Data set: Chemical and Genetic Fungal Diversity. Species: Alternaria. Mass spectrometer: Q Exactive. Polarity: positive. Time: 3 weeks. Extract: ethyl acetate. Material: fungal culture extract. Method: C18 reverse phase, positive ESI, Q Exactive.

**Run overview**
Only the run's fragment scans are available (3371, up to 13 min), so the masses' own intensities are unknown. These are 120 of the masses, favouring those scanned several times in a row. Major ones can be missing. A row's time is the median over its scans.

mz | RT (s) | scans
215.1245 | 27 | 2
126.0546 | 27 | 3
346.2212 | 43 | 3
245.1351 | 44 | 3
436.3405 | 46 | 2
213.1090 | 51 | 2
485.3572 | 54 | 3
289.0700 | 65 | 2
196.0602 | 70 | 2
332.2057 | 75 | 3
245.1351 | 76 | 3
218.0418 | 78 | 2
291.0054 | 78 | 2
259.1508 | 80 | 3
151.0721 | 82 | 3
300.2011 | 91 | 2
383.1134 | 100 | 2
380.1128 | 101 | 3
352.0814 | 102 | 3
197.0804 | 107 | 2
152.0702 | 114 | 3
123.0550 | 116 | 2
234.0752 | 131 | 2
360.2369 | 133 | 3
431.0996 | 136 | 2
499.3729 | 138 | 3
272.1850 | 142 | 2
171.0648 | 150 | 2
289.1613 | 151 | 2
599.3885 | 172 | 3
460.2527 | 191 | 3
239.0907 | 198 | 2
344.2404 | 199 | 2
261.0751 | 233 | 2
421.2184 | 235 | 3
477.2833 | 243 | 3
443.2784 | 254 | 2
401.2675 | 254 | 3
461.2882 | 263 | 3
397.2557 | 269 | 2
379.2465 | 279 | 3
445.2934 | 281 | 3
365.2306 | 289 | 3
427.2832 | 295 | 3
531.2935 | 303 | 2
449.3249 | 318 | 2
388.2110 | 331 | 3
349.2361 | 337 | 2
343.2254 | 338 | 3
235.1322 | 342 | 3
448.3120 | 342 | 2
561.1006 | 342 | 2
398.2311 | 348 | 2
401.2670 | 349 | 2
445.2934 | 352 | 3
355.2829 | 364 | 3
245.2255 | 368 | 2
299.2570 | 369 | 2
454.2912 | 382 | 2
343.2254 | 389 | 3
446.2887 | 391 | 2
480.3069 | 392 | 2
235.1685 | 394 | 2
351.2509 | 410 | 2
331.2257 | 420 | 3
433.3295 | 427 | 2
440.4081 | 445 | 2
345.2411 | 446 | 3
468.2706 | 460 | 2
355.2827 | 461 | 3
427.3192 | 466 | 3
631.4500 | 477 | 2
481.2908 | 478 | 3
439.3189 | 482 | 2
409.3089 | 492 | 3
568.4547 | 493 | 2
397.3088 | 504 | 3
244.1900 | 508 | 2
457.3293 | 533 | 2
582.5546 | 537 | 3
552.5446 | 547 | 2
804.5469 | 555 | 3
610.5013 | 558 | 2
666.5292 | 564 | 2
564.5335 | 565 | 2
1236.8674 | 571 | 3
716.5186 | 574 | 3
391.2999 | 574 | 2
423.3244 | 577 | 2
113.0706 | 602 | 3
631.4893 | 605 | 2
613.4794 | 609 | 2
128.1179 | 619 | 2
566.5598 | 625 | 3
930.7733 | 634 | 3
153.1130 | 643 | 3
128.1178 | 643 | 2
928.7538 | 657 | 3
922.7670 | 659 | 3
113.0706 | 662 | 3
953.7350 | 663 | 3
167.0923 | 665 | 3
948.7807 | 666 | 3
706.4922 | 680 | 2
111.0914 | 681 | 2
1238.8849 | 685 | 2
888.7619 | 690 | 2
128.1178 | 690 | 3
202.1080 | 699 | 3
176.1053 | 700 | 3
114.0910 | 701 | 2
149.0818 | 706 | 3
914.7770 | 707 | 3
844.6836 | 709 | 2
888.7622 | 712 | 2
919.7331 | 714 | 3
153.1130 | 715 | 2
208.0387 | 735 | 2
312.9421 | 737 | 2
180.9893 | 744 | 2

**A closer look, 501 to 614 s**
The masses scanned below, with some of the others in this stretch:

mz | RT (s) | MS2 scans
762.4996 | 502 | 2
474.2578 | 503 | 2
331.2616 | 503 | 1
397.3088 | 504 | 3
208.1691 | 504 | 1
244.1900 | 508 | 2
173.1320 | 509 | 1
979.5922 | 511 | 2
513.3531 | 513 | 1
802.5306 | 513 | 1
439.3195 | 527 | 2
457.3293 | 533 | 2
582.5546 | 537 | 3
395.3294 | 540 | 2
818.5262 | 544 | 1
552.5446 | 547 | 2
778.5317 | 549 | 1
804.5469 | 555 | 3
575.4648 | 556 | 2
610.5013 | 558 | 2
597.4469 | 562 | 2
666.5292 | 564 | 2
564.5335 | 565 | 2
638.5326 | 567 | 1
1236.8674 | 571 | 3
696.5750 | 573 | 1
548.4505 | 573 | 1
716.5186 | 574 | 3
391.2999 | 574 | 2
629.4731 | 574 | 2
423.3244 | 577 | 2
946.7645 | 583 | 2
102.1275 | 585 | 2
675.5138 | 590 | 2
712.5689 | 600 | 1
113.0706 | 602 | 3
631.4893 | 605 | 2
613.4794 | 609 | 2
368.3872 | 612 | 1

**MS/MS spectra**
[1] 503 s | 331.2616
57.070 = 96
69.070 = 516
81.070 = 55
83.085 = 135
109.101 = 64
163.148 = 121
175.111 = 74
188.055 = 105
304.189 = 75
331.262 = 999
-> The ion is C22H35O2+. Estimated probability 1.00.
Fragment ions:
- 331.262 C22H35O2+ (precursor)
- 175.111 C12H15O+
- 163.148 C12H19+
- 109.101 C8H13+
- 83.085 C6H11+
- 81.070 C6H9+
- 69.070 C5H9+
- 57.070 C4H9+

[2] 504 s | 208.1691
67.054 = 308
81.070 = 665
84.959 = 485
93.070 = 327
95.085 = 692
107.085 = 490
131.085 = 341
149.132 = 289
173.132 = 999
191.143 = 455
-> The ion is C13H22NO+. Estimated probability 0.99.
Fragment ions:
- 191.143 C13H19O+ (loss of NH3)
- 173.132 C13H17+ (loss of H2O + NH3)
- 149.132 C11H17+ (loss of C2H5NO)
- 131.085 C10H11+
- 107.085 C8H11+
- 95.085 C7H11+
- 93.070 C7H9+
- 81.070 C6H9+
- 67.054 C5H7+

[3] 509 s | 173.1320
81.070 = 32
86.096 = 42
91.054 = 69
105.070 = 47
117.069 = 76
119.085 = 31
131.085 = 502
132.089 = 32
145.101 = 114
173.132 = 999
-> The ion is C13H17+. Estimated probability 0.99.
Fragment ions:
- 173.132 C13H17+ (precursor)
- 145.101 C11H13+ (loss of C2H4)
- 131.085 C10H11+ (loss of C3H6)
- 119.085 C9H11+ (loss of C4H6)
- 117.069 C9H9+ (loss of C4H8)
- 105.070 C8H9+ (loss of C5H8)
- 91.054 C7H7+ (loss of C6H10)
- 81.070 C6H9+ (loss of C7H8)

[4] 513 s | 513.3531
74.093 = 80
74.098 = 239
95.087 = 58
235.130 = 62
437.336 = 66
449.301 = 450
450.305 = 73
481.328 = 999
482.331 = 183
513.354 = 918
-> The ion is C30H50NaO5+. Estimated probability 0.98. Likely class: Prenol lipids. This ion alone may not settle the call.
Fragment ions:
- 513.354 C30H50NaO5+ (precursor)
- 481.328 C29H46NaO4+ (loss of CH4O)
- 437.336 C28H46NaO2+ (loss of C2H4O3)
- 235.130 C12H20NaO3+

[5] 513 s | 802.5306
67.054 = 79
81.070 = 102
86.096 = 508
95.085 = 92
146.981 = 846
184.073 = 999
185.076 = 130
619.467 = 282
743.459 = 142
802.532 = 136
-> The ion is C44H78NNaO8P+. Estimated probability 0.97. Likely class: Glycerophospholipids.
Fragment ions:
- 802.532 C44H78NNaO8P+ (precursor)
- 743.459 C41H69NaO8P+ (loss of C3H9N)
- 146.981 C2H5NaO4P+
- 95.085 C7H11+
- 86.096 C5H12N+
- 81.070 C6H9+
- 67.054 C5H7+

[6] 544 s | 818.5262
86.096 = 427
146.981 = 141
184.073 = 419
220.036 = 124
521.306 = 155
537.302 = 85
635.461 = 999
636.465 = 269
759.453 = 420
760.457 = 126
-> A weak lead: PC 36:5;O, C44H78NO9P, [M+Na]+. Estimated probability 0.53.
Fragment ions:
- 759.453 C41H69NaO9P+ (loss of C3H9N)
- 146.981 C2H5NaO4P+
- 86.096 C5H12N+

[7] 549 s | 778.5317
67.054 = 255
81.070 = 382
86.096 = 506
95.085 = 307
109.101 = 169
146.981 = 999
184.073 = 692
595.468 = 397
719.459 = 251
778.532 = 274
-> Comes out with scan 6, and together they fit one molecule, C44H78NO9P, as [M+Na]+ there and [M+H-H2O]+ here. Without that clue: Likely formula C42H78NO8P ([M+Na]+, ion C42H78NNaO8P+). Estimated probability 0.90. Likely class: Glycerophospholipids.
Fragment ions:
- 778.532 C42H78NNaO8P+ (precursor)
- 719.459 C39H69NaO8P+ (loss of C3H9N)
- 146.981 C2H5NaO4P+
- 109.101 C8H13+
- 95.085 C7H11+
- 86.096 C5H12N+
- 81.070 C6H9+
- 67.054 C5H7+

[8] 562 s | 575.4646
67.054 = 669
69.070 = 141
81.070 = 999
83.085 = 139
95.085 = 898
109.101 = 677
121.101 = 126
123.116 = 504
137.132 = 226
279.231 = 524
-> Best ion formula, uncertain: C36H63O5+. This ion alone may not settle the call. Estimated probability 0.82.
Fragment ions:
- 279.231 C18H31O2+
- 137.132 C10H17+
- 123.116 C9H15+
- 109.101 C8H13+
- 95.085 C7H11+
- 83.085 C6H11+
- 81.070 C6H9+
- 69.070 C5H9+
- 67.054 C5H7+

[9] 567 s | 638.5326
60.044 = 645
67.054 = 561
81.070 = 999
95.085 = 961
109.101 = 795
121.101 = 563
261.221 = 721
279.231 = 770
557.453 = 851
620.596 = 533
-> Best ion formula, uncertain: C38H72NO6+. Estimated probability 0.78.
Fragment ions:
- 557.453 C36H61O4+
- 279.231 C18H31O2+
- 261.221 C18H29O+
- 109.101 C8H13+
- 95.085 C7H11+
- 81.070 C6H9+
- 67.054 C5H7+

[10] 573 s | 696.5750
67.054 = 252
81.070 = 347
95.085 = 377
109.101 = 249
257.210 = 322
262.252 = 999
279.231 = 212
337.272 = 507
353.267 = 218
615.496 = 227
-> Best ion formula, uncertain: C41H78NO7+. Estimated probability 0.80.
Fragment ions:
- 615.496 C39H67O5+
- 353.267 C21H37O4+
- 337.272 C21H37O3+
- 279.231 C18H31O2+
- 262.252 C18H32N+
- 257.210 C15H29O3+
- 109.101 C8H13+
- 95.085 C7H11+
- 81.070 C6H9+
- 67.054 C5H7+

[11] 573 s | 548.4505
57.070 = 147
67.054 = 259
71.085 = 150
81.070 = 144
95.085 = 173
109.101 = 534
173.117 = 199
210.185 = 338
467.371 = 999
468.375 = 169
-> The ion is C30H62NO7+. Estimated probability 0.97.
Fragment ions:
- 467.371 C28H51O5+
- 210.185 C13H24NO+
- 173.117 C9H17O3+
- 109.101 C8H13+
- 95.085 C7H11+
- 81.070 C6H9+
- 71.085 C5H11+
- 67.054 C5H7+
- 57.070 C4H9+

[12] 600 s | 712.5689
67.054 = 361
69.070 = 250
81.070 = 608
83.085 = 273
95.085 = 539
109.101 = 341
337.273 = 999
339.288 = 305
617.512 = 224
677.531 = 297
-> Likely formula C41H74O8 ([M+NH4]+, ion C41H78NO8+). Estimated probability 0.93.
Fragment ions:
- 677.531 C41H73O7+ (loss of H2O + NH3)
- 617.512 C39H69O5+
- 339.288 C21H39O3+
- 337.273 C21H37O3+
- 109.101 C8H13+
- 95.085 C7H11+
- 83.085 C6H11+
- 81.070 C6H9+
- 69.070 C5H9+
- 67.054 C5H7+

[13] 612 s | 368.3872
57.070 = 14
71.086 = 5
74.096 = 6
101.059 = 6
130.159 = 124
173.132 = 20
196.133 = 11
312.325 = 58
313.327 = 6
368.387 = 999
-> Likely formula C24H49NO ([M+H]+, ion C24H50NO+). Estimated probability 0.98. Likely class: Fatty Acyls.
Possible structures for C24H49NO [M+H]+ (probability):
- N,N-dibutylhexadecanamide, CCCCCCCCCCCCCCCC(=O)N(CCCC)CCCC (0.50)
- other (0.50)
Fragment ions:
- 368.387 C24H50NO+ (precursor)
- 312.325 C20H42NO+ (loss of C4H8)
- 130.159 C8H20N+
- 74.096 C4H12N+
- 71.086 C5H11+
- 57.070 C4H9+

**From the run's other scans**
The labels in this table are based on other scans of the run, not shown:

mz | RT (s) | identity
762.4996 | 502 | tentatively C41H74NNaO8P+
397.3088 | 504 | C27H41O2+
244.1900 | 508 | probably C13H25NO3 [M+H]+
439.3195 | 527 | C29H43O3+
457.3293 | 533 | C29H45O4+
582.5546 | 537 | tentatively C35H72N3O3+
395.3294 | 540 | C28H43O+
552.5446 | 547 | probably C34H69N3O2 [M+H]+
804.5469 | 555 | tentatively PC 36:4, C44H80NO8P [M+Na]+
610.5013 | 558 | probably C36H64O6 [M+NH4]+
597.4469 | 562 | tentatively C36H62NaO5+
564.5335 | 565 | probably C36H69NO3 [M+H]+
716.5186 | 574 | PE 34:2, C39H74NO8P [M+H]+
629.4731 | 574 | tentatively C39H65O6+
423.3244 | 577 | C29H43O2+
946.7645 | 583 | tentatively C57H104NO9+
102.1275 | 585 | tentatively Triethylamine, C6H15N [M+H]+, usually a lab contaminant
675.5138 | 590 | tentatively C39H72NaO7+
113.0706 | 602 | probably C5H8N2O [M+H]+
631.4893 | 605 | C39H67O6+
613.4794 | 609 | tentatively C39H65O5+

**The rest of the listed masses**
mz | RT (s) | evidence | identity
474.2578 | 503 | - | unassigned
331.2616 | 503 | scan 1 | C22H35O2+
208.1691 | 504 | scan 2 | C13H22NO+
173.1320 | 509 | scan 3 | C13H17+
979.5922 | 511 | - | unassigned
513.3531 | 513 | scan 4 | probably C30H50NaO5+
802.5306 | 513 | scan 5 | C44H78NNaO8P+
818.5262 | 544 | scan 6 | tentatively PC 36:5;O, C44H78NO9P [M+Na]+
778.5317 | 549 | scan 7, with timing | probably C42H78NO8P [M+Na]+, though it may just be [M+H-H2O]+ of the molecule that gives 818.5262 (tentatively PC 36:5;O)
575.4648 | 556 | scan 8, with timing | probably [M+H-H2O]+ of the molecule that gives 610.5013 (C36H64O6)
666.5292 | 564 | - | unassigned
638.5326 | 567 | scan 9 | tentatively C38H72NO6+
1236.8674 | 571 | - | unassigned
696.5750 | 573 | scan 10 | tentatively C41H78NO7+
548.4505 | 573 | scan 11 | C30H62NO7+
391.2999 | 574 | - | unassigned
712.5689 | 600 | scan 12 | probably C41H74O8 [M+NH4]+
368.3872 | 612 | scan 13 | probably C24H49NO [M+H]+

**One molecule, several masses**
- At 558 s, 2 masses probably come from one molecule, C36H64O6: 610.5013 [M+NH4]+ and 575.4648 [M+H-H2O]+.